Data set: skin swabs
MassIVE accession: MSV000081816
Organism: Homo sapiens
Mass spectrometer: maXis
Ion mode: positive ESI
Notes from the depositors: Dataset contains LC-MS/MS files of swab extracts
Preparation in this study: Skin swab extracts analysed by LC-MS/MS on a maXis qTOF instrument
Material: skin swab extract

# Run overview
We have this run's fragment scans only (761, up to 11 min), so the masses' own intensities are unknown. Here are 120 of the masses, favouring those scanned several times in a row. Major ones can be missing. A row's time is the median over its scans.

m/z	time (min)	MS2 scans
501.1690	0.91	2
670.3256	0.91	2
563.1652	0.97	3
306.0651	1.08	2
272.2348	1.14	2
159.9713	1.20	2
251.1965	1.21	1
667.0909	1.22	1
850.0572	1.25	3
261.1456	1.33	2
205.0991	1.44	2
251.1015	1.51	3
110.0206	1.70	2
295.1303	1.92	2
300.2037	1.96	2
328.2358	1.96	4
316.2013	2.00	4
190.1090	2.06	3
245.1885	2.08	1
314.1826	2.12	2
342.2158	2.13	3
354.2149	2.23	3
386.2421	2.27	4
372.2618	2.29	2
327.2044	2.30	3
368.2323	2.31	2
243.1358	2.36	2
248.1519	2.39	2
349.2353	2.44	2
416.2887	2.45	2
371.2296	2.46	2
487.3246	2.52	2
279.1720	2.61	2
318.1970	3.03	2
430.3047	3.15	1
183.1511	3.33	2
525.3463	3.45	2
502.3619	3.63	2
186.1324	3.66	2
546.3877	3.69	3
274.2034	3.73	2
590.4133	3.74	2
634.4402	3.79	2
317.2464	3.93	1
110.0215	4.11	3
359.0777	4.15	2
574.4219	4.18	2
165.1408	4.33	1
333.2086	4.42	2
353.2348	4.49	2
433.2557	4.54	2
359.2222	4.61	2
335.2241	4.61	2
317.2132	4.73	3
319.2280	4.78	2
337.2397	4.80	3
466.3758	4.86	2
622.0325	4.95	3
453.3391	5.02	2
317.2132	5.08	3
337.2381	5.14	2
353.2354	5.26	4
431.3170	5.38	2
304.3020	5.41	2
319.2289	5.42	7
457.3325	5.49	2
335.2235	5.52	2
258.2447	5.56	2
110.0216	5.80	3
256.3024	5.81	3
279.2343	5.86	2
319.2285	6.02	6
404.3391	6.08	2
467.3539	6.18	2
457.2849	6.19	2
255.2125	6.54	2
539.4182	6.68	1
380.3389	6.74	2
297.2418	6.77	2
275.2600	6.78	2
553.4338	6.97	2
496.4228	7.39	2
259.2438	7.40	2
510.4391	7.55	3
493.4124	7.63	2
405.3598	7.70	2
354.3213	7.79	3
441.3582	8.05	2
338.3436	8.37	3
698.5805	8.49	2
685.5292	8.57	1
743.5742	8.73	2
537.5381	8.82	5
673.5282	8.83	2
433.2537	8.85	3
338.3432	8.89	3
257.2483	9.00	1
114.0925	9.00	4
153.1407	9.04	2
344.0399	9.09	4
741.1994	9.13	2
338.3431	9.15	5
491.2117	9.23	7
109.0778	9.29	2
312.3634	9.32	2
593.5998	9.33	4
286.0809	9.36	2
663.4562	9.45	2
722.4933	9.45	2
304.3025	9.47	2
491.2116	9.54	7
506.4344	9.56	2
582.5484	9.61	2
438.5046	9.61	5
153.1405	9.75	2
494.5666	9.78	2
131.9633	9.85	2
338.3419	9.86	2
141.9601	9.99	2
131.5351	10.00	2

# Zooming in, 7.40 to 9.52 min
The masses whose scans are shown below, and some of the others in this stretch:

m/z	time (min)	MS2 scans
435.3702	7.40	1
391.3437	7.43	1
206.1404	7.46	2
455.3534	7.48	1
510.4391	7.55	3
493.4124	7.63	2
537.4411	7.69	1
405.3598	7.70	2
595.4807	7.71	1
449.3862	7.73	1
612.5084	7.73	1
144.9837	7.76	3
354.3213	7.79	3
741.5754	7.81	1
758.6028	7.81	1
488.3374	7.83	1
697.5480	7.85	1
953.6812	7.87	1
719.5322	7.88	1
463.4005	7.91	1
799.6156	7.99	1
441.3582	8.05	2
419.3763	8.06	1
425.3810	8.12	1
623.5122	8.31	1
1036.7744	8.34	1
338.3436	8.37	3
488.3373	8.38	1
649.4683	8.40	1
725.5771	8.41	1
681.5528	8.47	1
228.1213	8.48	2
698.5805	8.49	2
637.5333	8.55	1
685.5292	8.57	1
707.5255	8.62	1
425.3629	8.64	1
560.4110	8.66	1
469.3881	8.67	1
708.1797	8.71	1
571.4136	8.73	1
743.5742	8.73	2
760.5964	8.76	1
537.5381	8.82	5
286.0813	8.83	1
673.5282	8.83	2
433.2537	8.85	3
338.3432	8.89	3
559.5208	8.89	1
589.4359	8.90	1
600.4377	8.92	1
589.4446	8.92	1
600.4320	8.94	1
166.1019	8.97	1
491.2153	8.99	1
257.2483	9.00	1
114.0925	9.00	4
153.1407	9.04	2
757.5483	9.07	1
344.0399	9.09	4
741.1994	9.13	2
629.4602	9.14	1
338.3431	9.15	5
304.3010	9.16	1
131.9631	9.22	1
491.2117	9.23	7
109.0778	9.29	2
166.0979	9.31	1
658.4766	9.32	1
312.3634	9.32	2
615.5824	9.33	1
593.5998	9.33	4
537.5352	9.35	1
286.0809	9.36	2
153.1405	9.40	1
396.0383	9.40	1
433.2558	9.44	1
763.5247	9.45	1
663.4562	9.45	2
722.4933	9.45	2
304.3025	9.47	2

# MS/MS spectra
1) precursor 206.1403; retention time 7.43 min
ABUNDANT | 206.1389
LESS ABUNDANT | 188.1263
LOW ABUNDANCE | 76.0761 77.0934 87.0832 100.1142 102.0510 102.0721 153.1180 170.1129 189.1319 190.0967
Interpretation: Tentatively Dexpanthenol, CC(C)(CO)C(O)C(=O)NCCCO or a related isomer (C9H19NO4, [M+H]+). A better scan would help confirm this.
Ranked candidates for C9H19NO4 [M+H]+: Dexpanthenol, CC(C)(CO)C(O)C(=O)NCCCO, p=45%; CC(NCCCCCC(=O)O)C(O)O, p=13%; CCCC(O)C1NC(CO)C(O)C1O, p=5%; not listed, p=37%
Peak formulas, by exact mass: 76.0761 = C3H10NO+; 188.1263 = C9H18NO3+; 206.1389 = C9H20NO4+ precursor

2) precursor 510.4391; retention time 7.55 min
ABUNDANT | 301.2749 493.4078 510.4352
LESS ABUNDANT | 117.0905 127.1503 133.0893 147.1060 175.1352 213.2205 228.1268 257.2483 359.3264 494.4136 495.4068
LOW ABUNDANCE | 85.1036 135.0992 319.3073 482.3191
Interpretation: Tentatively CCCCCCCCCCCCCCCOCCOCCOCCOCCOCCOCCO or a related isomer (C27H56O7, [M+NH4]+). A better scan would help confirm this.
Peak formulas, by exact mass: 117.0905 = C6H13O2+; 213.2205 = C14H29O+; 257.2483 = C16H33O2+; 493.4078 = C27H57O7+; 510.4352 = C27H60NO7+ precursor

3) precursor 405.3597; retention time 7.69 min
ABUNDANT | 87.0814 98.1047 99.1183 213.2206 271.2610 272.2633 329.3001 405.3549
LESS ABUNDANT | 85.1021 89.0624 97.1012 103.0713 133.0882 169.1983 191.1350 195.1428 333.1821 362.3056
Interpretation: C23H49O5+; most likely C23H48O5 as [M+H]+. No structure assigned. A better scan would help confirm this.
Ranked candidates for C23H48O5 [M+H]+: 2-[2-[2-(2-pentadecoxyethoxy)ethoxy]ethoxy]ethanol, CCCCCCCCCCCCCCCOCCOCCOCCOCCO, p=27%; not listed, p=73%
Peak formulas, by exact mass: 85.1021 = C6H13+; 87.0814 = C5H11O+; 97.1012 = C7H13+; 99.1183 = C7H15+; 213.2206 = C14H29O+; 271.2610 = C17H35O2+; 405.3549 = C23H49O5+ precursor

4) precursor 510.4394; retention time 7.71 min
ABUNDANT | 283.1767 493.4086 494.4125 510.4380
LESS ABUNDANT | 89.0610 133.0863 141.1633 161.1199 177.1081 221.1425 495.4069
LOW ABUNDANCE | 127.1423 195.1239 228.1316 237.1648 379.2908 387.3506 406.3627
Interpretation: Tentatively CCCCCCCCCCCCCCCOCCOCCOCCOCCOCCOCCO or a related isomer (C27H56O7, [M+NH4]+).
Peak formulas, by exact mass: 141.1633 = C10H21+; 195.1239 = C8H19O5+; 283.1767 = C12H27O7+; 406.3627 = C26H48NO2+; 493.4086 = C27H57O7+; 510.4380 = C27H60NO7+ precursor

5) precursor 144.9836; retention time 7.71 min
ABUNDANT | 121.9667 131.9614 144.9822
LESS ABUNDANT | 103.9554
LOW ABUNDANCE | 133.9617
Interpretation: Best ion formula, uncertain: C5H2N2NaS+. A better scan would help confirm this.

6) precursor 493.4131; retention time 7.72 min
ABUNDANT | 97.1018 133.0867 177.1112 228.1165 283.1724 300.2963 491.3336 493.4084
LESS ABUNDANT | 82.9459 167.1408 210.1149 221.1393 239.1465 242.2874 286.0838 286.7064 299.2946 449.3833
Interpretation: Appears at about the same time as scan 2, and the two masses fit one molecule, C27H56O7, as [M+NH4]+ there and [M+H]+ here. The ion is then C27H57O7+.

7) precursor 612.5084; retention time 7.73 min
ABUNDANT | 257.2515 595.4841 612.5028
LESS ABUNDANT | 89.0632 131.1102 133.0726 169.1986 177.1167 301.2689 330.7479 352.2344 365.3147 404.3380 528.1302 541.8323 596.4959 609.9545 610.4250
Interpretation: Losses from the precursor: NH3 to 595.4841. No confident formula. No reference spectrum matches.

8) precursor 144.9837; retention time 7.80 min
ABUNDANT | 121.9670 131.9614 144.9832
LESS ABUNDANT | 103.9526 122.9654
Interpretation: Best ion formula, uncertain: C5H2N2NaS+. A better scan would help confirm this. Much of the strong signal is not assigned to this ion.

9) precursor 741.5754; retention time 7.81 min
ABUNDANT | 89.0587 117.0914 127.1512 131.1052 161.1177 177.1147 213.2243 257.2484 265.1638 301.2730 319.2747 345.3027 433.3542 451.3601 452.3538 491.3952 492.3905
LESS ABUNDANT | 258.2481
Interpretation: Small ions: 89.0587 C4H9O2+. Often a marker: 89.0587 (polyethylene glycol unit); isomers are possible. No confident formula. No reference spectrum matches.

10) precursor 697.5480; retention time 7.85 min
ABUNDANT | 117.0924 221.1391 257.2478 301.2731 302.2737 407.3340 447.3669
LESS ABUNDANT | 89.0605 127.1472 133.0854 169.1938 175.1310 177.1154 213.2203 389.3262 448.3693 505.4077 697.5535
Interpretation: Small ions: 169.1938 C12H25+, 127.1472 C9H19+, 117.0924 C6H13O2+, 89.0605 C4H9O2+. No confident formula. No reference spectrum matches.

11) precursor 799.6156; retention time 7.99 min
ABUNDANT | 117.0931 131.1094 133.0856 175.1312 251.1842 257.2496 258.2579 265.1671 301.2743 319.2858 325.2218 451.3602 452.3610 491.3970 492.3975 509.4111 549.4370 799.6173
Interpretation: No confident formula. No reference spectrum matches.

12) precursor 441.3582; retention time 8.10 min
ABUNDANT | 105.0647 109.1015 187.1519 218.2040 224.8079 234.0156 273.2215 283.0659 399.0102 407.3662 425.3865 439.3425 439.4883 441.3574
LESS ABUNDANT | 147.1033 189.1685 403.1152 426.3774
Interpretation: Best ion formula, uncertain: C24H50NaO5+. This ion alone may not settle the call. Much of the strong signal is not assigned to this ion.

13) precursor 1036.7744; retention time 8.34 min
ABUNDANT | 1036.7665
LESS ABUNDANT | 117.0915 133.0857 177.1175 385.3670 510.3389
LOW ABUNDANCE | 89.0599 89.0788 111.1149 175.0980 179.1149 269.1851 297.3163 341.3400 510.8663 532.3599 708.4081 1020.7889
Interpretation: Small ions: 111.1149 C8H15+, 89.0599 C4H9O2+. Often a marker: 89.0599 (polyethylene glycol unit); isomers are possible. No confident formula. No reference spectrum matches.

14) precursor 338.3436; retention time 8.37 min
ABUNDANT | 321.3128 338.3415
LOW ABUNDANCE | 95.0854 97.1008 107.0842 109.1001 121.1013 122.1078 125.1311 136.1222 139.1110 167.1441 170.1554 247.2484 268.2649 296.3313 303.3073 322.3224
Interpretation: A weak lead: FA 22:1 amide, C22H43NO, [M+H]+.
Peak formulas, by exact mass: 95.0854 = C7H11+; 97.1008 = C7H13+; 107.0842 = C8H11+; 109.1001 = C8H13+; 121.1013 = C9H13+; 125.1311 = C9H17+; 139.1110 = C9H15O+; 167.1441 = C11H19O+; 170.1554 = C10H20NO+; 268.2649 = C17H34NO+; 296.3313 = C20H42N+; 303.3073 = C22H39+; 321.3128 = C22H41O+; 338.3415 = C22H44NO+ precursor

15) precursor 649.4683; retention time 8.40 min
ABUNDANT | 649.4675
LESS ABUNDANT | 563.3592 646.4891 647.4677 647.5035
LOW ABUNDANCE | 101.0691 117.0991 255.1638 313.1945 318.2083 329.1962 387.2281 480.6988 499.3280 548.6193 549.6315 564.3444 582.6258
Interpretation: Small ions: 101.0691 C4H9N2O+. No confident formula. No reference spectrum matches.

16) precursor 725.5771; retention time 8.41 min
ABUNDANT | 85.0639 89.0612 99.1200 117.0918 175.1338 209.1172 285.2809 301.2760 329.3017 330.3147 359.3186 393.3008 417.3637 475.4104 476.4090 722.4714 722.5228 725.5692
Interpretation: Small ions: 89.0612 C4H9O2+. Often a marker: 89.0612 (polyethylene glycol unit); isomers are possible. No confident formula. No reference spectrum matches.

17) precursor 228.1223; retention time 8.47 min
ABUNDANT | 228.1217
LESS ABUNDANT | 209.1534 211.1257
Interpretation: Best ion formula, uncertain: C9H19NNaO4+. This ion alone may not settle the call.

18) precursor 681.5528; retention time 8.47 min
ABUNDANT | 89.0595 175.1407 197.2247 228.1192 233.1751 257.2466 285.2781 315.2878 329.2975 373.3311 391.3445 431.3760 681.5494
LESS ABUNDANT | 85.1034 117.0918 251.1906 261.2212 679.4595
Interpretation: Small ions: 89.0595 C4H9O2+. Often a marker: 89.0595 (polyethylene glycol unit); isomers are possible. No confident formula. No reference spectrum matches.

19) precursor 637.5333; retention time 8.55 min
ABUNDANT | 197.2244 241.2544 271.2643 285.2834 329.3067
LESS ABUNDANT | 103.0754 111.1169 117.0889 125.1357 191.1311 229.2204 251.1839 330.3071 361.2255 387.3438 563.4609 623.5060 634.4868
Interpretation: Best ion formula, uncertain: C34H73N2O8+. This ion alone may not settle the call.
Peak formulas, by exact mass: 103.0754 = C5H11O2+; 111.1169 = C8H15+; 197.2244 = C14H29+; 241.2544 = C16H33O+; 251.1839 = C12H27O5+; 271.2643 = C17H35O2+; 329.3067 = C20H41O3+; 387.3438 = C23H47O4+; 563.4609 = C30H63N2O7+

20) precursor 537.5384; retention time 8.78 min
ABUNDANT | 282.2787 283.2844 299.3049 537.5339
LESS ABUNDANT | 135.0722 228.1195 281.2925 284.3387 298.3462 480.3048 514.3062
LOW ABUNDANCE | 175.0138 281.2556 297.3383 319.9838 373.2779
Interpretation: Tentatively N-[2-(hexadecanoylamino)ethyl]hexadecanamide, CCCCCCCCCCCCCCCC(=O)NCCNC(=O)CCCCCCCCCCCCCCC or a related isomer (C34H68N2O2, [M+H]+). Likely class: Fatty Acyls.
Peak formulas, by exact mass: 281.2556 = C17H33N2O+; 281.2925 = C18H37N2+; 282.2787 = C18H36NO+; 298.3462 = C20H44N+; 299.3049 = C18H39N2O+; 537.5339 = C34H69N2O2+ precursor

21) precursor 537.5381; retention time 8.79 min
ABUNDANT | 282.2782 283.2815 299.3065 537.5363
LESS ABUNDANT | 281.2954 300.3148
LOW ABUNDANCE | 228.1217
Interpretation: Tentatively N-[2-(hexadecanoylamino)ethyl]hexadecanamide, CCCCCCCCCCCCCCCC(=O)NCCNC(=O)CCCCCCCCCCCCCCC or a related isomer (C34H68N2O2, [M+H]+). Likely class: Fatty Acyls.
Peak formulas, by exact mass: 281.2954 = C18H37N2+; 282.2782 = C18H36NO+; 299.3065 = C18H39N2O+; 537.5363 = C34H69N2O2+ precursor

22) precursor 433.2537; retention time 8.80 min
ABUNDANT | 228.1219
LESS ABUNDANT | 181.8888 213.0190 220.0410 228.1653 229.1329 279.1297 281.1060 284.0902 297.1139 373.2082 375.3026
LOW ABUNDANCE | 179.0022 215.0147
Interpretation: Tentatively Dexpanthenol, CC(C)(CO)C(O)C(=O)NCCCO (C9H19NO4, [2M+Na]+). This ion alone may not settle the call.

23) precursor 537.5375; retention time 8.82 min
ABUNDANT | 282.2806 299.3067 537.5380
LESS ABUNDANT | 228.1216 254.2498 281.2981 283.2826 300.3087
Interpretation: Tentatively N-[2-(hexadecanoylamino)ethyl]hexadecanamide, CCCCCCCCCCCCCCCC(=O)NCCNC(=O)CCCCCCCCCCCCCCC or a related isomer (C34H68N2O2, [M+H]+). Likely class: Fatty Acyls.
Peak formulas, by exact mass: 254.2498 = C16H32NO+; 281.2981 = C18H37N2+; 282.2806 = C18H36NO+; 299.3067 = C18H39N2O+; 537.5380 = C34H69N2O2+ precursor

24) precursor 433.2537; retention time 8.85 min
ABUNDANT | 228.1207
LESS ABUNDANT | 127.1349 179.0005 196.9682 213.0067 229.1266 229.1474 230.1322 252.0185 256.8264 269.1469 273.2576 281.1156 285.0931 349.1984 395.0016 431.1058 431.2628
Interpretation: Best ion formula, uncertain: C18H38N2NaO8+. This ion alone may not settle the call.
Peak formulas, by exact mass: 269.1469 = C11H22N2NaO4+

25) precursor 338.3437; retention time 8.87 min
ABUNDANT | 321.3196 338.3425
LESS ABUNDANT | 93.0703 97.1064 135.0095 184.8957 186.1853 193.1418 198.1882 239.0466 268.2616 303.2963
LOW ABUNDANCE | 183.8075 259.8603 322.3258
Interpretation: Best ion formula, uncertain: C22H44NO+. A better scan would help confirm this.

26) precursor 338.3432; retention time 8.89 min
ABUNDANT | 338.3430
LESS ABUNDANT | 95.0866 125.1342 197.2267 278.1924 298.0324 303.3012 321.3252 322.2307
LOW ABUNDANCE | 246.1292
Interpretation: Best ion formula, uncertain: C22H44NO+. A better scan would help confirm this.

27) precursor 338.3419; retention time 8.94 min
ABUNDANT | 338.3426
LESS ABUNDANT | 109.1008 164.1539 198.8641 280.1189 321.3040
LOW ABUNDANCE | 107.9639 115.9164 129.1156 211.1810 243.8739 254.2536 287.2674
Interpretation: Best ion formula, uncertain: C22H44NO+. A better scan would help confirm this.

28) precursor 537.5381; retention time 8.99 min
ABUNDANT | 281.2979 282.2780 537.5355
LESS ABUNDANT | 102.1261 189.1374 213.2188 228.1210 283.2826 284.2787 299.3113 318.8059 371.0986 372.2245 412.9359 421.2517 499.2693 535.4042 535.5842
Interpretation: Best ion formula, uncertain: C34H69N2O2+. A better scan would help confirm this.
Ranked candidates for C34H68N2O2 [M+H]+: N-[2-(hexadecanoylamino)ethyl]hexadecanamide, CCCCCCCCCCCCCCCC(=O)NCCNC(=O)CCCCCCCCCCCCCCC, p=24%; not listed, p=76%
Peak formulas, by exact mass: 102.1261 = C6H16N+; 213.2188 = C14H29O+; 281.2979 = C18H37N2+; 282.2780 = C18H36NO+; 537.5355 = C34H69N2O2+ precursor

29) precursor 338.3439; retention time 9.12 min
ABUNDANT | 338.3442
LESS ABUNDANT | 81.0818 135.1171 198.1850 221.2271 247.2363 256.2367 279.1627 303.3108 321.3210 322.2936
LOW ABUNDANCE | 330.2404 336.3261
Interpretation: Best ion formula, uncertain: C22H44NO+. A better scan would help confirm this.

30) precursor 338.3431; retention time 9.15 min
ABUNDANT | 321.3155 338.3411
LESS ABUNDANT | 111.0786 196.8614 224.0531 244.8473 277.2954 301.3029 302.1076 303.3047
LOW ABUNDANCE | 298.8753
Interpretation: Best ion formula, uncertain: C22H44NO+.

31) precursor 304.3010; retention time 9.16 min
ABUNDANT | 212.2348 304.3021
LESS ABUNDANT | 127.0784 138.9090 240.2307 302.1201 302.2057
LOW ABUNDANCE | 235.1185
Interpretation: Tentatively Benzododecinium, CCCCCCCCCCCC[N+](C)(C)Cc1ccccc1 or a related isomer (C21H38N, [M]+).

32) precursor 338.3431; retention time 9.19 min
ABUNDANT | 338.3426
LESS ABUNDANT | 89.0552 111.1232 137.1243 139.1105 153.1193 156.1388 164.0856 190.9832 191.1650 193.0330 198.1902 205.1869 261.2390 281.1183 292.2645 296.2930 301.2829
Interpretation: Best ion formula, uncertain: C22H44NO+. A better scan would help confirm this. Much of the strong signal is not assigned to this ion.

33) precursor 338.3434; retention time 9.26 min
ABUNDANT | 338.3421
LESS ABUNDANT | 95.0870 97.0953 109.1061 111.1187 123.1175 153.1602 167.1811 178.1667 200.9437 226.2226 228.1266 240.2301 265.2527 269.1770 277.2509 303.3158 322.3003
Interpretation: Best ion formula, uncertain: C22H44NO+. A better scan would help confirm this.

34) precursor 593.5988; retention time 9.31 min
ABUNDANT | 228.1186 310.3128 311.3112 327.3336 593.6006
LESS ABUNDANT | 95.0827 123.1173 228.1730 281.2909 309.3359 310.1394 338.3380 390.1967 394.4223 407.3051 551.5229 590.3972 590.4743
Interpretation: Best ion formula, uncertain: C38H77N2O2+.
Ranked candidates for C38H76N2O2 [M+H]+: CCCCCCCCCCCCCCCCCC(=O)NCCNC(=O)CCCCCCCCCCCCCCCCC, p=38%; CC(C)CCCCCCCCCCCCCCC(=O)NCCNC(=O)CCCCCCCCCCCCCCC(C)C, p=3%; not listed, p=59%
Peak formulas, by exact mass: 123.1173 = C9H15+; 310.3128 = C20H40NO+; 327.3336 = C20H43N2O+; 338.3380 = C22H44NO+; 593.6006 = C38H77N2O2+ precursor

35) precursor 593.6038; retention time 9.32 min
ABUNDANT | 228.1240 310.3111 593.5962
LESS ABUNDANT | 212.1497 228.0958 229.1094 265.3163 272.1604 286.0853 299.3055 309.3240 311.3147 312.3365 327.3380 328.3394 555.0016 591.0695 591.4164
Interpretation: Best ion formula, uncertain: C38H77N2O2+. A better scan would help confirm this.
Ranked candidates for C38H76N2O2 [M+H]+: CCCCCCCCCCCCCCCCCC(=O)NCCNC(=O)CCCCCCCCCCCCCCCCC, p=27%; CC(C)CCCCCCCCCCCCCCC(=O)NCCNC(=O)CCCCCCCCCCCCCCC(C)C, p=4%; not listed, p=69%
Peak formulas, by exact mass: 299.3055 = C18H39N2O+; 309.3240 = C20H41N2+; 310.3111 = C20H40NO+; 327.3380 = C20H43N2O+; 593.5962 = C38H77N2O2+ precursor

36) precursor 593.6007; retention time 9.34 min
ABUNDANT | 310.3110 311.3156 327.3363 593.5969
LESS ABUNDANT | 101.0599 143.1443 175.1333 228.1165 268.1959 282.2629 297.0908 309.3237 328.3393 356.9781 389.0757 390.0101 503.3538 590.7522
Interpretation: Best ion formula, uncertain: C38H77N2O2+.
Ranked candidates for C38H76N2O2 [M+H]+: CCCCCCCCCCCCCCCCCC(=O)NCCNC(=O)CCCCCCCCCCCCCCCCC, p=44%; not listed, p=56%
Peak formulas, by exact mass: 101.0599 = C5H9O2+; 143.1443 = C9H19O+; 309.3237 = C20H41N2+; 310.3110 = C20H40NO+; 327.3363 = C20H43N2O+; 593.5969 = C38H77N2O2+ precursor

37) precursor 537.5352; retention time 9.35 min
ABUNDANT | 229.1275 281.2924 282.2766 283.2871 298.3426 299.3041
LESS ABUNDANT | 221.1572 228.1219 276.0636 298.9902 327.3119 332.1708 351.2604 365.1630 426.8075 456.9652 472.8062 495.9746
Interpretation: Best ion formula, uncertain: C34H69N2O2+.

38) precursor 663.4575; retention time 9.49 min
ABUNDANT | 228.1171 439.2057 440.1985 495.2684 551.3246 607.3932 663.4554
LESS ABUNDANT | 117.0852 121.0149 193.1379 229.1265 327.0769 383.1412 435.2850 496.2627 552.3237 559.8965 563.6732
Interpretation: C42H64O4P+; most likely C42H63O4P as [M+H]+. No structure assigned.

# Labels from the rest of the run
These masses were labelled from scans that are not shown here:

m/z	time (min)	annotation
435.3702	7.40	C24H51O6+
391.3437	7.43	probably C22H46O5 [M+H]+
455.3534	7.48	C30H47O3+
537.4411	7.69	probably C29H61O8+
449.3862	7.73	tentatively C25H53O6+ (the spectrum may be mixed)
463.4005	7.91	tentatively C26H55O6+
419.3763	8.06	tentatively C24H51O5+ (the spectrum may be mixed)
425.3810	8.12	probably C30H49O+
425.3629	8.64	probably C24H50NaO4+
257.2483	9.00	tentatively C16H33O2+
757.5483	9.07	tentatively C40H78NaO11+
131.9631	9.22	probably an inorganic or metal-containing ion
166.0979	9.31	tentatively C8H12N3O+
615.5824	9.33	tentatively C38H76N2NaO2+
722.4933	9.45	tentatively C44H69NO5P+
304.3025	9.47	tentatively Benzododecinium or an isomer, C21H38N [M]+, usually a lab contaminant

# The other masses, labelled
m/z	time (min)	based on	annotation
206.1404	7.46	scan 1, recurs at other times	tentatively Dexpanthenol or an isomer, C9H19NO4 [M+H]+ (perhaps background, or a peak's tail)
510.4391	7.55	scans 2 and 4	tentatively CCCCCCCCCCCCCCCOCCOCCOCCOCCOCCOCCO or an isomer, C27H56O7 [M+NH4]+, usually a lab contaminant
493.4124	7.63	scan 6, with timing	probably [M+H]+ of the molecule that gives 510.4391 (tentatively CCCCCCCCCCCCCCCOCCOCCOCCOCCOCCOCCO or an isomer), usually a lab contaminant
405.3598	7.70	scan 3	probably C23H48O5 [M+H]+
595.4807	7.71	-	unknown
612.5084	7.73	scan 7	unknown
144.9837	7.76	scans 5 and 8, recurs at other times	tentatively C5H2N2NaS+ (perhaps background, or a peak's tail)
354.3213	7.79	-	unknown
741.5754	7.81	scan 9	unknown
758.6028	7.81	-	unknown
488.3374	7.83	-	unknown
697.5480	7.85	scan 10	unknown
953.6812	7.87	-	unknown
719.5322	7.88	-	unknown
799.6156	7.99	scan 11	unknown
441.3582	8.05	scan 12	tentatively C24H50NaO5+ (the spectrum may be mixed)
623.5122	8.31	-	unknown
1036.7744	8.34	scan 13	unknown
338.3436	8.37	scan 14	tentatively FA 22:1 amide, C22H43NO [M+H]+, usually a lab contaminant
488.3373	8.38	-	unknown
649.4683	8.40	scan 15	unknown
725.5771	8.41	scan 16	unknown
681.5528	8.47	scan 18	unknown
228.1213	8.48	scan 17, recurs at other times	tentatively C9H19NNaO4+ (perhaps background, or a peak's tail)
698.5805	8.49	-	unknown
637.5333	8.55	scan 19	tentatively C34H73N2O8+
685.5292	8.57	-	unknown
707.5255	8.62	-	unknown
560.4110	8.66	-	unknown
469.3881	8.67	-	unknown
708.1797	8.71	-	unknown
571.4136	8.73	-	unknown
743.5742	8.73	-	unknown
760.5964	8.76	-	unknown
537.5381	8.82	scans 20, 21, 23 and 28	tentatively N-[2-(hexadecanoylamino)ethyl]hexadecanamide or an isomer, C34H68N2O2 [M+H]+, usually a lab contaminant
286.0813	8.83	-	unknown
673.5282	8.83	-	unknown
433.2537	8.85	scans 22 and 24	tentatively Dexpanthenol, C9H19NO4 [2M+Na]+
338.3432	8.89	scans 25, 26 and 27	tentatively C22H44NO+
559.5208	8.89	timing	probably [M+Na]+ of the molecule that gives 537.5381 (tentatively N-[2-(hexadecanoylamino)ethyl]hexadecanamide or an isomer), usually a lab contaminant
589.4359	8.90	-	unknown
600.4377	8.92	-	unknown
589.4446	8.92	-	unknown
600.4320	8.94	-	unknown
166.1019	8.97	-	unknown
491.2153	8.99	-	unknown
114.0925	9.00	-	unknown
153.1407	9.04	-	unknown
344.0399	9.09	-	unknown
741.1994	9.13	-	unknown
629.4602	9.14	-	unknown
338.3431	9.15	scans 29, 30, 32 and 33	tentatively C22H44NO+
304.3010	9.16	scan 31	tentatively Benzododecinium or an isomer, C21H38N [M]+, usually a lab contaminant
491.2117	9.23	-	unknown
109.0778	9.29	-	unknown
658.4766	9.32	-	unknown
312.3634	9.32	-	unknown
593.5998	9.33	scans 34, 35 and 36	tentatively C38H77N2O2+
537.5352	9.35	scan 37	tentatively C34H69N2O2+
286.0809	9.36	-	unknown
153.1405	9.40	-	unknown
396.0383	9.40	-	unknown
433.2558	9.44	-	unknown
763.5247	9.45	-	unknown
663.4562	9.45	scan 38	probably C42H63O4P [M+H]+

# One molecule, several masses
- At 7.55 min, 2 masses probably come from one molecule, tentatively CCCCCCCCCCCCCCCOCCOCCOCCOCCOCCOCCO or an isomer (C27H56O7), usually a lab contaminant: 510.4391 [M+NH4]+ and 493.4124 [M+H]+.
- At 8.82 min, 2 masses probably come from one molecule, tentatively N-[2-(hexadecanoylamino)ethyl]hexadecanamide or an isomer (C34H68N2O2), usually a lab contaminant: 537.5381 [M+H]+ and 559.5208 [M+Na]+.